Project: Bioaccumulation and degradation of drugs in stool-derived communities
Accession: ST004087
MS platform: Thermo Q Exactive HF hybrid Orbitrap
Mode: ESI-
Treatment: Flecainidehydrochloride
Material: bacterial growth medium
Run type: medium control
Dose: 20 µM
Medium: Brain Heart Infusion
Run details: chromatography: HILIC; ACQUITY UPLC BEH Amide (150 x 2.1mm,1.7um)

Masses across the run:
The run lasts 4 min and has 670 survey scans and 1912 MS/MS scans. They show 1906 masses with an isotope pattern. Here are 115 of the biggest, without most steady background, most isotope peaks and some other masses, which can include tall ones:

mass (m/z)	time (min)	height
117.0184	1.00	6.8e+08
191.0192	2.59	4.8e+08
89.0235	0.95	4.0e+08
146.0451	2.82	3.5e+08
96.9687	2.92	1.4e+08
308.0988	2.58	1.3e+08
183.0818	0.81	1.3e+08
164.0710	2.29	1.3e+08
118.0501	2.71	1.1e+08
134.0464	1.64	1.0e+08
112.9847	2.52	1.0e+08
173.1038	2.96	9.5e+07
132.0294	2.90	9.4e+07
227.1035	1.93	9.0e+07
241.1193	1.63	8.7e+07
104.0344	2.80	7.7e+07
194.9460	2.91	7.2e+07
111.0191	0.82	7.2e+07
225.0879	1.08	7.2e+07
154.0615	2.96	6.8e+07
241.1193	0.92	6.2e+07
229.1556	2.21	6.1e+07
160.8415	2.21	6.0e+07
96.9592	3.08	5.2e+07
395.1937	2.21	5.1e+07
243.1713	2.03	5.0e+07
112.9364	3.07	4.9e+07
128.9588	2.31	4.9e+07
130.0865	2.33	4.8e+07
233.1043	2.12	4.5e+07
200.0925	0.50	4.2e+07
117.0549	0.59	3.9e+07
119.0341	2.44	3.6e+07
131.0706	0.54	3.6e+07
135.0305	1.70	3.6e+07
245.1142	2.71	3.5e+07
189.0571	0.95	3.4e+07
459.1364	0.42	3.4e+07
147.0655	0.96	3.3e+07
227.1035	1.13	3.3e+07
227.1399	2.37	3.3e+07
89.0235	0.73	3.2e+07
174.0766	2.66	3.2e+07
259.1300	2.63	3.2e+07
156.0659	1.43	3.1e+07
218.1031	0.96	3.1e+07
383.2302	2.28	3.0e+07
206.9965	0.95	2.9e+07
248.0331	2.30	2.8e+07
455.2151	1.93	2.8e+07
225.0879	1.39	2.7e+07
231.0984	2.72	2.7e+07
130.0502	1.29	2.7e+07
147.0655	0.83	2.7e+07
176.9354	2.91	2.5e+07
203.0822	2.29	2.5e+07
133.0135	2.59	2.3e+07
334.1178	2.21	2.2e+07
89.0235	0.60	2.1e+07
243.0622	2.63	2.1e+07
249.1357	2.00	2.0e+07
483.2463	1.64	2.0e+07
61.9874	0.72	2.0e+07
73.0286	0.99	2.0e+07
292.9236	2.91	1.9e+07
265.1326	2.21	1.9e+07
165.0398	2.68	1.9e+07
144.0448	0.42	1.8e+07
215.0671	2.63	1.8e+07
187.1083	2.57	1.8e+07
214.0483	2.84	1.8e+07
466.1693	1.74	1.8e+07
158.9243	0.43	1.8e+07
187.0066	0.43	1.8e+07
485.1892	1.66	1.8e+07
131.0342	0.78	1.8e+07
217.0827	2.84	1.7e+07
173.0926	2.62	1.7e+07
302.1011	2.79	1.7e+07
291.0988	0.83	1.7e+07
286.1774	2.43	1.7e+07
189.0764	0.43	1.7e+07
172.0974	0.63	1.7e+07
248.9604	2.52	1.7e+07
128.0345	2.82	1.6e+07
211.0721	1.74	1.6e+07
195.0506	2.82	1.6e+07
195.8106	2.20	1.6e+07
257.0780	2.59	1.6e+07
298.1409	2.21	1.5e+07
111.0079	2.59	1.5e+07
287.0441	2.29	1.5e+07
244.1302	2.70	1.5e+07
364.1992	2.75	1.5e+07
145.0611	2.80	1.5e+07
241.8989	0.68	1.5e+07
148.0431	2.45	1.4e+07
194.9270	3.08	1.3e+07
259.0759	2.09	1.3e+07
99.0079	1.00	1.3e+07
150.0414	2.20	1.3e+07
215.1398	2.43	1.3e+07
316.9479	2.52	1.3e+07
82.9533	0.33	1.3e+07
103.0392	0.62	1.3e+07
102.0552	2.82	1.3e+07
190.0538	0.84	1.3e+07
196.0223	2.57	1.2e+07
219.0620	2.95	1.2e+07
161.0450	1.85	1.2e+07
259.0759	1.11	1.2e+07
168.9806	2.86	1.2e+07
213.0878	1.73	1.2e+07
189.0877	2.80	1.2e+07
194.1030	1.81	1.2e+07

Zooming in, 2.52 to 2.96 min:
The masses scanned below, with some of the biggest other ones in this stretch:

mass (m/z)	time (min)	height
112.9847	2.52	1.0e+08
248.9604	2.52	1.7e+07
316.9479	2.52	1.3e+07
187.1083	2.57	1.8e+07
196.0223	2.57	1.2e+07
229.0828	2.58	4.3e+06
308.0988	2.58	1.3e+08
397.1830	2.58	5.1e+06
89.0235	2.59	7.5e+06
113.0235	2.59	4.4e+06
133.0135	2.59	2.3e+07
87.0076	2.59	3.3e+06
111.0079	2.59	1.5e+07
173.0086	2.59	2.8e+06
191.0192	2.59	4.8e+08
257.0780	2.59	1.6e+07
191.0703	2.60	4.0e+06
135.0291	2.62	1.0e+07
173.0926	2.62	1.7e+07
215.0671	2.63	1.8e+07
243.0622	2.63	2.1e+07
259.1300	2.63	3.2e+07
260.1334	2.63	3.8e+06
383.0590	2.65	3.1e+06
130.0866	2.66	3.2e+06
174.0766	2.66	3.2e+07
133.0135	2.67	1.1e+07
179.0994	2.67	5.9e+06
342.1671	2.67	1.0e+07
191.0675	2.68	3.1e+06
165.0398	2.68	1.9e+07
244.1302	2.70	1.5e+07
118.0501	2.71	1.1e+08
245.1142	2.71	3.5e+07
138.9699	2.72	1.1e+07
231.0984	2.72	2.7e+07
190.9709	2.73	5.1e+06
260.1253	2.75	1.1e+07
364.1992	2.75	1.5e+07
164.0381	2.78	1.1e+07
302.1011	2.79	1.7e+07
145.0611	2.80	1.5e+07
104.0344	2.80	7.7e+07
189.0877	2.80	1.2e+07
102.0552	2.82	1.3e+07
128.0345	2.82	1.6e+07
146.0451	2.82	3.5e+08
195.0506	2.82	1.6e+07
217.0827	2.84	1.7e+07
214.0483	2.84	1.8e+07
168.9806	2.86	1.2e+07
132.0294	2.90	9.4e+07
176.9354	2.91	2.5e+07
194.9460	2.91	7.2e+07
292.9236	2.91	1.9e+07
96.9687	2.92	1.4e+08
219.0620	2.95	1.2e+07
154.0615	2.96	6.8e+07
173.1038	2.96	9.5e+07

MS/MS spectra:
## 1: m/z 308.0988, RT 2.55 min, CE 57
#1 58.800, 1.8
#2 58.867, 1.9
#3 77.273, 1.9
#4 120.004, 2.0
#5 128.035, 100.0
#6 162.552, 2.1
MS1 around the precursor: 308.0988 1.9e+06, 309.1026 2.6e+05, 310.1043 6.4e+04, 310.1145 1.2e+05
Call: Best ion formula, uncertain: C11H18NO9-. This scan alone may not settle the call. Estimated probability 0.78.
Ranked candidates for C11H19NO9 [M-H]-:
  0.29 NC(CCC(=O)OC1OC(CO)C(O)C(O)C1O)C(=O)O
  0.71 none of these
Fragment ions:
  128.035 C5H6NO3-

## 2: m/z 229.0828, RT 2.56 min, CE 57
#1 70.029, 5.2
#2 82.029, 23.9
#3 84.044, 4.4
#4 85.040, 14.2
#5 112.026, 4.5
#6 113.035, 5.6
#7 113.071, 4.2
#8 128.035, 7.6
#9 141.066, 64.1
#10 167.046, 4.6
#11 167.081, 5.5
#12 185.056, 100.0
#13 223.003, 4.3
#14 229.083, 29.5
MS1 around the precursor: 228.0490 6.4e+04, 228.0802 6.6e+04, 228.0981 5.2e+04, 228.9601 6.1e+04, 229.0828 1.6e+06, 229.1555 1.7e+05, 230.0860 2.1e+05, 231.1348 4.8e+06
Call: Likely CC(O)C(NC(=O)C1CCC(=O)N1)C(=O)O or a close isomer (C9H14N2O5, [M-H]-). Estimated probability 0.73.
Fragment ions:
  70.029 C3H4NO-
  82.029 C4H4NO-
  84.044 C4H6NO-
  85.040 C3H5N2O-
  113.035 C4H5N2O2-
  113.071 C5H9N2O-
  128.035 C5H6NO3-
  141.066 C6H9N2O2- (loss of C3H4O3)
  167.046 C7H7N2O3- (loss of C2H6O2)
  167.081 C8H11N2O2- (loss of CH2O3)
  185.056 C7H9N2O4- (loss of C2H4O)
  229.083 precursor

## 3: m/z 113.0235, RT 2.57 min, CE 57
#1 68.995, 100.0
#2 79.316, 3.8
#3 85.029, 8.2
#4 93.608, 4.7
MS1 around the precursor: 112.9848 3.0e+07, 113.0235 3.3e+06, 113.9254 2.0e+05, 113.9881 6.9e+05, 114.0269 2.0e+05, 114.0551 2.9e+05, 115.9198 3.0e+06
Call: Ion formula C5H5O3-; adduct and structure open. May be an in-source fragment. Some main peaks are unassigned, so the spectrum may be mixed. The spectrum may be mixed.

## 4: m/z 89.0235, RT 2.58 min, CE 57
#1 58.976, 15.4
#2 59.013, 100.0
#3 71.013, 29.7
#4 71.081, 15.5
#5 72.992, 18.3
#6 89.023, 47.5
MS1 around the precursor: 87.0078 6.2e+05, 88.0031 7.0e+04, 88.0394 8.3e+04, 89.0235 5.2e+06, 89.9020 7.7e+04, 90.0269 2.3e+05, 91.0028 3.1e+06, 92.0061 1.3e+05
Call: Ion formula C3H5O3-; adduct and structure open. May be an in-source fragment. Estimated probability 0.92.
Fragment ions:
  59.013 C2H3O2- (loss of CH2O)
  71.013 C3H3O2- (loss of H2O)
  72.992 C2HO3- (loss of CH4)
  89.023 precursor

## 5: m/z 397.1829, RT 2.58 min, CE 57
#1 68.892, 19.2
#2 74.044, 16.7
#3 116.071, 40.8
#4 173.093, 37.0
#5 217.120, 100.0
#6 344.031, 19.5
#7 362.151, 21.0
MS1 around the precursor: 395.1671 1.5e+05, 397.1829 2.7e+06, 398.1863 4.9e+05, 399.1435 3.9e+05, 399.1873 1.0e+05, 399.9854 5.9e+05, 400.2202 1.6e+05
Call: Losses from the precursor: C6H12O6 to 217.120.

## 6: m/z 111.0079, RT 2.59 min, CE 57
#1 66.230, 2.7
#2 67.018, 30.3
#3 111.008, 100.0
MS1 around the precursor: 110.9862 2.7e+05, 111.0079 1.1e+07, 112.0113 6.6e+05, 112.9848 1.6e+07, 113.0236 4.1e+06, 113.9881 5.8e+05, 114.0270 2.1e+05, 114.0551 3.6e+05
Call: C5H3O3-; most likely C5H4O3 as [M-H]-. No structure assigned. This scan alone may not settle the call. Estimated probability 0.85.
Ranked candidates for C5H4O3 [M-H]-:
  0.32 3-Furoic acid, O=C(O)c1ccoc1
  0.05 5-oxo-2H-furan-3-carbaldehyde, O=CC1=CC(=O)OC1
  0.04 2-Furoic acid, O=C(O)c1ccco1
  0.59 none of these
Fragment ions:
  67.018 C4H3O- (loss of CO2)
  111.008 precursor

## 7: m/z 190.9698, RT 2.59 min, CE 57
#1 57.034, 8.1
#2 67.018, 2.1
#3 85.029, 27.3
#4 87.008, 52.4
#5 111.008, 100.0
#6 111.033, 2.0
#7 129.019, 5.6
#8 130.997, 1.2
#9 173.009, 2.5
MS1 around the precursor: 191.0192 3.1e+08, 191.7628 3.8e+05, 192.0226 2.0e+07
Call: Not annotated. The spectrum may be mixed.

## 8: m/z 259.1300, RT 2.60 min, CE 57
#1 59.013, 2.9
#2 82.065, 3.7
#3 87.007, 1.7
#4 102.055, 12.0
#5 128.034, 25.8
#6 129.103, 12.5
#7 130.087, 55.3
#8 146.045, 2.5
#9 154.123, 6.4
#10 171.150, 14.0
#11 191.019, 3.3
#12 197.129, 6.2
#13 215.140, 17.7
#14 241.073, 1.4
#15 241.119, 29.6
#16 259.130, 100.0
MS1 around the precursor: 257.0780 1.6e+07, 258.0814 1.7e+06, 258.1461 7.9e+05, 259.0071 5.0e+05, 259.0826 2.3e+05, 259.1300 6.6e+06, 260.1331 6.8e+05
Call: [M-H]- of C11H20N2O5; a weak lead is Leu-Glu, CC(C)CC(N)C(=O)NC(CCC(=O)O)C(=O)O or something close to it. Estimated probability 0.69. Class: Carboxylic acids and derivatives.
Ranked candidates for C11H20N2O5 [M-H]-:
  0.10 Leu-Glu, CC(C)CC(N)C(=O)NC(CCC(=O)O)C(=O)O
  0.07 Isoleucylglutamate, CCC(C)C(N)C(=O)NC(CCC(=O)O)C(=O)O
  0.83 none of these
Fragment ions:
  59.013 C2H3O2-
  82.065 C5H8N-
  102.055 C4H8NO2-
  128.034 C5H6NO3-
  129.103 C6H13N2O-
  130.087 C6H12NO2-
  146.045 C5H8NO4-
  154.123 C9H16NO-
  171.150 C9H19N2O- (loss of C2O4)
  197.129 C10H17N2O2- (loss of CH2O3)
  215.140 C10H19N2O3- (loss of CO2)
  241.119 C11H17N2O4- (loss of H2O)
  259.130 precursor

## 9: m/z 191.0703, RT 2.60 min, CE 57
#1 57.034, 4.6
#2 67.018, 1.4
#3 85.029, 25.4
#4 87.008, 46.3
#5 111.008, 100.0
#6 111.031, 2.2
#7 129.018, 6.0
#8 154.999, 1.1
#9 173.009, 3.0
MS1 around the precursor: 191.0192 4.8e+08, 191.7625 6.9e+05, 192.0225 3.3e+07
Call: Tentative formulas, best first: C11H11O3-, score 0.91. If right, neutral C11H12O3, [M-H]-. Assuming C11H11O3-: fragments: 111.008 C5H3O3-, 87.008 C3H3O3-, 85.029 C4H5O2-, 57.034 C3H5O-. The spectrum may be mixed.

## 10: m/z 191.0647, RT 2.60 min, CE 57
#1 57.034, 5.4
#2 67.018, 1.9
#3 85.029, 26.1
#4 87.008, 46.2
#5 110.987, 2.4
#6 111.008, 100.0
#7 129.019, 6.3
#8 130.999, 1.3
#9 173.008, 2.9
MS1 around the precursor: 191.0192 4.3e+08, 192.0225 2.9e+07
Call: Best ion formula, uncertain: C6H11N2O5-. Estimated probability 0.80. The spectrum may be mixed.
Fragment ions:
  57.034 C3H5O-
  85.029 C4H5O2-
  87.008 C3H3O3-
  111.008 C5H3O3-
  129.019 C5H5O4- (loss of CH6N2O)

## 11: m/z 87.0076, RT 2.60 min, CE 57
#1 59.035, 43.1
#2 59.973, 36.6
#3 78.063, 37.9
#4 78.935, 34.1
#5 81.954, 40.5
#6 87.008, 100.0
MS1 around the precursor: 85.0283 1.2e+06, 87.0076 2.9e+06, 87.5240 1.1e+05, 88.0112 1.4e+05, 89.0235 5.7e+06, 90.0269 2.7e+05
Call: Best ion formula, uncertain: C3H3O3-. This ion alone may not settle the call. Some main peaks are unassigned, so the spectrum may be mixed.

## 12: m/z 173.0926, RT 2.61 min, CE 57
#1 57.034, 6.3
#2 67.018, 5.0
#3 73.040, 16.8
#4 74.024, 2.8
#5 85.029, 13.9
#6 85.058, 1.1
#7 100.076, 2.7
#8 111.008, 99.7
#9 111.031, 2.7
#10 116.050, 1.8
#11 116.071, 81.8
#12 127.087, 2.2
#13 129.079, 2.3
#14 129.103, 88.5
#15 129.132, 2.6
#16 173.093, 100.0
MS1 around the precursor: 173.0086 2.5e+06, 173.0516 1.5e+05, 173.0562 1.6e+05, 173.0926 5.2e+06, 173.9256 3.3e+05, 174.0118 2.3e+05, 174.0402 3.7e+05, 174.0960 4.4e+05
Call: [M-H]- of C7H14N2O3; a weak lead is Gly-Val, CC(C)C(NC(=O)CN)C(=O)O or something close to it. Estimated probability 0.69. Class: Carboxylic acids and derivatives.
Fragment ions:
  57.034 C3H5O-
  67.018 C4H3O-
  73.040 C2H5N2O-
  85.029 C4H5O2- (loss of C3H8N2O)
  116.071 C5H10NO2- (loss of C2H3NO)
  129.103 C6H13N2O- (loss of CO2)
  173.093 precursor

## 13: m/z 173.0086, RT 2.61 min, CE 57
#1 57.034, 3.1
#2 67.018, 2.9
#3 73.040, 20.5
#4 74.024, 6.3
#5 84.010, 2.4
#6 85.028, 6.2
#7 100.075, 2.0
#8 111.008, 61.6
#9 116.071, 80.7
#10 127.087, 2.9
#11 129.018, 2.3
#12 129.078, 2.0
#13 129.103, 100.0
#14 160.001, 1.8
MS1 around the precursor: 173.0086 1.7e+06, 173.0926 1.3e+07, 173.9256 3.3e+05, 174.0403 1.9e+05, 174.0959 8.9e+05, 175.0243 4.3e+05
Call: C6H5O6-; most likely C6H6O6 as [M-H]-. No structure assigned. Some main peaks are unassigned, so the spectrum may be mixed. The spectrum may be mixed.

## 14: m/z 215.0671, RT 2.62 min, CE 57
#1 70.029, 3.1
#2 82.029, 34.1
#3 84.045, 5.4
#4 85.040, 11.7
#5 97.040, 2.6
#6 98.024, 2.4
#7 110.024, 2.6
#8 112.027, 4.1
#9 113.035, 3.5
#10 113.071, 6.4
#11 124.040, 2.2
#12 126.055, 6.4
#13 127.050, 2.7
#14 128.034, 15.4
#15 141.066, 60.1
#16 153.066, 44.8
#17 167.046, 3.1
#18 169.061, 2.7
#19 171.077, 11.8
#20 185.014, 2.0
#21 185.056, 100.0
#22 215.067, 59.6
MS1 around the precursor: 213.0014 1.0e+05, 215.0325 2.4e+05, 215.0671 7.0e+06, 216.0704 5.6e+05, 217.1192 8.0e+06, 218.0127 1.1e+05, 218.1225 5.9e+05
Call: Likely O=C1CCC(C(=O)NC(CO)C(=O)O)N1 or a close isomer (C8H12N2O5, [M-H]-). Estimated probability 0.72. Class: Carboxylic acids and derivatives.
Fragment ions:
  82.029 C4H4NO-
  84.045 C4H6NO-
  85.040 C3H5N2O-
  113.071 C5H9N2O-
  126.055 C6H8NO2- (loss of C2H3NO3)
  128.034 C5H6NO3- (loss of C3H5NO2)
  141.066 C6H9N2O2- (loss of C2H2O3)
  153.066 C7H9N2O2- (loss of CH2O3)
  171.077 C7H11N2O3- (loss of CO2)
  185.056 C7H9N2O4- (loss of CH2O)
  215.067 precursor

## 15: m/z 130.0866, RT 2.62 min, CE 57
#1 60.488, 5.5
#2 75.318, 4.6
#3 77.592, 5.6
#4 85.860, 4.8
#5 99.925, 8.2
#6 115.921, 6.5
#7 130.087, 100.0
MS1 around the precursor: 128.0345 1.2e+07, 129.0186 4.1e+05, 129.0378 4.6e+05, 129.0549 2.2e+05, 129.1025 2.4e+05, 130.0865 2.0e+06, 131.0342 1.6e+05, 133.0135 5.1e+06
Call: Best ion formula, uncertain: C6H12NO2-. This scan alone may not settle the call.

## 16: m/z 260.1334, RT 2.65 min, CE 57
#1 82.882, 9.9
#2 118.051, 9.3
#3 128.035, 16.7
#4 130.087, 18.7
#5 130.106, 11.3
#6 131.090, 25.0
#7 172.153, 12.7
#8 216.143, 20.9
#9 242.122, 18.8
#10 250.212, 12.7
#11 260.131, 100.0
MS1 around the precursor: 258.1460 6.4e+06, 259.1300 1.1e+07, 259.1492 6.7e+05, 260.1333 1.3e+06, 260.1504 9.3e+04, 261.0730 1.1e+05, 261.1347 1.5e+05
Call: Ion formula C11H19N2O5-; adduct and structure open. The selected precursor is its M+1 isotope peak.

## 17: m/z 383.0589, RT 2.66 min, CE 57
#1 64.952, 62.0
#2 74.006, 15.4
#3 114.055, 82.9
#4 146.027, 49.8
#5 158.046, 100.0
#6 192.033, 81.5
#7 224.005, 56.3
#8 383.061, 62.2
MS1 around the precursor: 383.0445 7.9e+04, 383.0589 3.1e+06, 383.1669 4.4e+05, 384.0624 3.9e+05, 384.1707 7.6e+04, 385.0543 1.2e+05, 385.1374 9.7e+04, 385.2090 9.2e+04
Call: Tentative formulas, best first: C12H19N2O8S2-, score 0.25.

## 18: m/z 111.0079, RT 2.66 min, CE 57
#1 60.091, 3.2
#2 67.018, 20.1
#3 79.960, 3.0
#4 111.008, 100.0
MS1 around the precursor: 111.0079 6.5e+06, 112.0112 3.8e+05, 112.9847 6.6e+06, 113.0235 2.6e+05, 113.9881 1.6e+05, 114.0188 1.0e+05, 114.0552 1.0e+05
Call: C5H3O3-; most likely C5H4O3 as [M-H]-. No structure assigned. Estimated probability 0.95.
Ranked candidates for C5H4O3 [M-H]-:
  0.36 3-Furoic acid, O=C(O)c1ccoc1
  0.06 2-Furoic acid, O=C(O)c1ccco1
  0.58 none of these
Fragment ions:
  67.018 C4H3O- (loss of CO2)
  111.008 precursor

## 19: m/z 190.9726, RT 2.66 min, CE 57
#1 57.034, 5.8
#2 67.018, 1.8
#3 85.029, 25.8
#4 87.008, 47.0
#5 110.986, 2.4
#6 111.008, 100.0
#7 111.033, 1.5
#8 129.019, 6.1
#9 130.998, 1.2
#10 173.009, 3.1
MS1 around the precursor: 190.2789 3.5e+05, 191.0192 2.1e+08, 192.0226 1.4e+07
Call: Unknown. The spectrum may be mixed.

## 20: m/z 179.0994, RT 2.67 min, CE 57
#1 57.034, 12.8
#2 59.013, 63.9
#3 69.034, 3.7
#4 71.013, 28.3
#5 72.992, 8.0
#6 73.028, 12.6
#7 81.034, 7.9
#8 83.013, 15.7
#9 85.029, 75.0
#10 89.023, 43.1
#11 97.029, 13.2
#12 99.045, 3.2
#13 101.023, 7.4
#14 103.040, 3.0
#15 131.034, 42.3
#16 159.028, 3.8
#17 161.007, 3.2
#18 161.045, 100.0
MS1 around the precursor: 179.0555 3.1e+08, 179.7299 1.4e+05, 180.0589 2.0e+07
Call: Unassigned. The spectrum may be mixed.

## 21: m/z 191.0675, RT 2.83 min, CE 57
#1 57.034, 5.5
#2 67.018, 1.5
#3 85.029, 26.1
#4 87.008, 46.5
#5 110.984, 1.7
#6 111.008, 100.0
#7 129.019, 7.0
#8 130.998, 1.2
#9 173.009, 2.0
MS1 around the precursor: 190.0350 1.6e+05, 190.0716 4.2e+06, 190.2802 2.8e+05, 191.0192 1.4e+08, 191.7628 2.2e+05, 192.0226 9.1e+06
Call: Best ion formula, uncertain: C6H11N2O5-. Estimated probability 0.80. The spectrum may be mixed.
Fragment ions:
  57.034 C3H5O-
  85.029 C4H5O2-
  87.008 C3H3O3-
  111.008 C5H3O3-
  129.019 C5H5O4- (loss of CH6N2O)

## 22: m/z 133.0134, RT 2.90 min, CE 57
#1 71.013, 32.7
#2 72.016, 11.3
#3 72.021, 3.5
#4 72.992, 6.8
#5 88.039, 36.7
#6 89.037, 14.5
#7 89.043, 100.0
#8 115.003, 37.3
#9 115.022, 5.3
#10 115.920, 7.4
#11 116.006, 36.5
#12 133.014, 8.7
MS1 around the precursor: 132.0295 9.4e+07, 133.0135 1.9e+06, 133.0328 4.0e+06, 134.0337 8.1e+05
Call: Ion formula C4H5O5-; adduct and structure open. Some main peaks are unassigned, so the spectrum may be mixed. The spectrum may be mixed.

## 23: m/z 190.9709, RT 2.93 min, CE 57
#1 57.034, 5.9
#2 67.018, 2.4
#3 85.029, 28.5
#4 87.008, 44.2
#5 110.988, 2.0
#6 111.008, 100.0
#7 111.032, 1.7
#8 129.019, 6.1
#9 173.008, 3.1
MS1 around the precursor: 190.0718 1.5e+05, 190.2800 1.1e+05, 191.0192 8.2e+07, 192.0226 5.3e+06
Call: Not annotated. The spectrum may be mixed.

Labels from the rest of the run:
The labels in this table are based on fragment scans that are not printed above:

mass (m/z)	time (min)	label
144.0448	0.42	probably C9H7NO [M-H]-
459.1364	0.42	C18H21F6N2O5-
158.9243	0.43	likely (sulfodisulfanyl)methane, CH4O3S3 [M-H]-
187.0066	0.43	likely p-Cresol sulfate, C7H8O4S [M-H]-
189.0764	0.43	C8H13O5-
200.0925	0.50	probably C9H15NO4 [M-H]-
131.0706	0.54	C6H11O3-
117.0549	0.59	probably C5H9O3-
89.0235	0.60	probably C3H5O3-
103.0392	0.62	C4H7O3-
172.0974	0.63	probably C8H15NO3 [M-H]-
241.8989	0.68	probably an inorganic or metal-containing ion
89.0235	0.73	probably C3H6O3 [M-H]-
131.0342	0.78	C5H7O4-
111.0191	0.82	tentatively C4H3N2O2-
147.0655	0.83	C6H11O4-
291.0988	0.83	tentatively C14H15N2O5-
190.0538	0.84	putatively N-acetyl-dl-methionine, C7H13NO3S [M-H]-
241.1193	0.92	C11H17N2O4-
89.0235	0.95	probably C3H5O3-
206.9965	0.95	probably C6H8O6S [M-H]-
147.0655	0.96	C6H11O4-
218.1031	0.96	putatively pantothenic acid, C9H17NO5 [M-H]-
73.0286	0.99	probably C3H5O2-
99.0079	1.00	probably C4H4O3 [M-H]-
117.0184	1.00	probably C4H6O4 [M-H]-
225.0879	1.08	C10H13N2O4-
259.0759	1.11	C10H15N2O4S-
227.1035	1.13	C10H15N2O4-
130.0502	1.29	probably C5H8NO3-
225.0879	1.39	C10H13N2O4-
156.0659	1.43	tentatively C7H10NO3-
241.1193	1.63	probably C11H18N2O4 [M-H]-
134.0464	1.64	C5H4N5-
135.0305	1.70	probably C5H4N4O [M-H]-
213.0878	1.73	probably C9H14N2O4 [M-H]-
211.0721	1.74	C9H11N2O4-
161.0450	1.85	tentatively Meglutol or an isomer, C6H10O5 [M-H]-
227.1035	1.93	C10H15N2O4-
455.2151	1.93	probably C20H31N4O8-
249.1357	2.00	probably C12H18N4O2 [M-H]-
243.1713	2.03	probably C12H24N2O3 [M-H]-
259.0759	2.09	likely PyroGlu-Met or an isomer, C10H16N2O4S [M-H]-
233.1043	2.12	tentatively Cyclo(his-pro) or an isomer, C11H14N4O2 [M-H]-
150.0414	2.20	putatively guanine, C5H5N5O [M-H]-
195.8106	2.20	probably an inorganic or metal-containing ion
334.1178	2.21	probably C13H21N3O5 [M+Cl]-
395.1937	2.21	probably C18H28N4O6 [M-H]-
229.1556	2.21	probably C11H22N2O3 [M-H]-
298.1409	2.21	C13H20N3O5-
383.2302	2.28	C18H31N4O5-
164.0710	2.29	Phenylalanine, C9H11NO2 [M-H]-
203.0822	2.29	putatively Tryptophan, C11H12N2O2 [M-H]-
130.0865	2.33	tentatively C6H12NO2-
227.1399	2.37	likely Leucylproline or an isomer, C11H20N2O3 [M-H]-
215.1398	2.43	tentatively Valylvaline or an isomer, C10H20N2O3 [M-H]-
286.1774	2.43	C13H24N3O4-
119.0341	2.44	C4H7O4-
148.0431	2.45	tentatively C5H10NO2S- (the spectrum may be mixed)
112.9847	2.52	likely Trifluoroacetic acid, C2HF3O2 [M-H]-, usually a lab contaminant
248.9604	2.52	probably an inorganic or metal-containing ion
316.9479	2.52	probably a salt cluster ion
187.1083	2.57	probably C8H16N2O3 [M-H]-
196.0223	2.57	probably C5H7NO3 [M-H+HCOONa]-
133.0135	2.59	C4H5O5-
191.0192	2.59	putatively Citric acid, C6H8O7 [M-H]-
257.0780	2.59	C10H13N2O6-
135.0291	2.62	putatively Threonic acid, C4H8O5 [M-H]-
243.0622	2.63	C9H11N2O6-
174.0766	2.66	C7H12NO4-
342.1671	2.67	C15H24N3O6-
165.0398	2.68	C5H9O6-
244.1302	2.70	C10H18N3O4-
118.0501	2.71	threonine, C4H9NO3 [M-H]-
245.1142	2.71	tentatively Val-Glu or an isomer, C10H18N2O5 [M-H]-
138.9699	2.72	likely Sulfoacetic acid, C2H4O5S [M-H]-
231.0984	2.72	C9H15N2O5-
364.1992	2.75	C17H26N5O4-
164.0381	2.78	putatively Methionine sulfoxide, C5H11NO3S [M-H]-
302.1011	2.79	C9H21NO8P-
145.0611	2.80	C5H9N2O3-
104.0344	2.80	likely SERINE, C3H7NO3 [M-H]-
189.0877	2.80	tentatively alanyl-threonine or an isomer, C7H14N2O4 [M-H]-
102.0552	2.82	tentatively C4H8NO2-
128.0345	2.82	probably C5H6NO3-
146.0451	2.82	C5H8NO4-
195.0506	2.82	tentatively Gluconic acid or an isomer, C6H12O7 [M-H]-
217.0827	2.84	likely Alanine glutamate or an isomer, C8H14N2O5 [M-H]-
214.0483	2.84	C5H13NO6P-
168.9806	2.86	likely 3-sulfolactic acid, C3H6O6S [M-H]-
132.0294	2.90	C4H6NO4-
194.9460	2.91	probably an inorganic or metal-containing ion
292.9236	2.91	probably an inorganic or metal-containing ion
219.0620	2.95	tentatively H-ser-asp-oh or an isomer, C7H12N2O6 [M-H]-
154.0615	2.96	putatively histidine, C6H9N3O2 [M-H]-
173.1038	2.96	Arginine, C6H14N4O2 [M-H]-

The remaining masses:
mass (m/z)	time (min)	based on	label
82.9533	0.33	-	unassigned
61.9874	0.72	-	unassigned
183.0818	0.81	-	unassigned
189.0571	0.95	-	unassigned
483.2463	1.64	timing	probably [2M-H]- of the molecule that gives 241.1193 (C11H18N2O4)
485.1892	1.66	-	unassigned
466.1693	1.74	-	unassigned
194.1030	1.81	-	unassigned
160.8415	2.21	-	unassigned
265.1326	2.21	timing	probably [M+Cl]- of the molecule that gives 229.1556 (C11H22N2O3)
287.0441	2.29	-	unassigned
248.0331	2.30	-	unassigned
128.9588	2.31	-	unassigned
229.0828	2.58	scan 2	likely CC(O)C(NC(=O)C1CCC(=O)N1)C(=O)O or an isomer, C9H14N2O5 [M-H]-
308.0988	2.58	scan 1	tentatively C11H18NO9-
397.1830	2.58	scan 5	unassigned
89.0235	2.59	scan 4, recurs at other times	C3H5O3- (perhaps background, or a peak's tail)
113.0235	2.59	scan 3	probably C5H5O3- (the spectrum may be mixed)
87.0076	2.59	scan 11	tentatively C3H3O3- (the spectrum may be mixed)
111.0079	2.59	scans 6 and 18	probably C5H4O3 [M-H]-
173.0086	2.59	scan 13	probably C6H6O6 [M-H]- (the spectrum may be mixed)
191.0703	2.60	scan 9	unassigned
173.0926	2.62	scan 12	tentatively Gly-Val or an isomer, C7H14N2O3 [M-H]-
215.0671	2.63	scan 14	likely O=C1CCC(C(=O)NC(CO)C(=O)O)N1 or an isomer, C8H12N2O5 [M-H]-
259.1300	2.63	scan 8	tentatively Leu-Glu or an isomer, C11H20N2O5 [M-H]-
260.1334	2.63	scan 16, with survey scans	probably an isotope peak of 259.1300
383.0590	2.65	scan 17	unassigned
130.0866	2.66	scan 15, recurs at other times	tentatively C6H12NO2- (perhaps background, or a peak's tail)
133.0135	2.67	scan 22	probably C4H5O5- (the spectrum may be mixed)
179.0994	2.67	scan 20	unassigned
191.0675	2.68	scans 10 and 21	tentatively C6H11N2O5- (the spectrum may be mixed)
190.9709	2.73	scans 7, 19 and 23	unassigned
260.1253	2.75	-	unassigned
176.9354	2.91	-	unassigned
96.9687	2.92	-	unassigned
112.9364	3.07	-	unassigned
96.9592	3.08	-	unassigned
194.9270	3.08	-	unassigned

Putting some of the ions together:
- At 1.63 min, 2 masses probably come from one molecule, C11H18N2O4: 241.1193 [M-H]- and 483.2463 [2M-H]-.
- At 2.21 min, 2 masses probably come from one molecule, C11H22N2O3: 229.1556 [M-H]- and 265.1326 [M+Cl]-.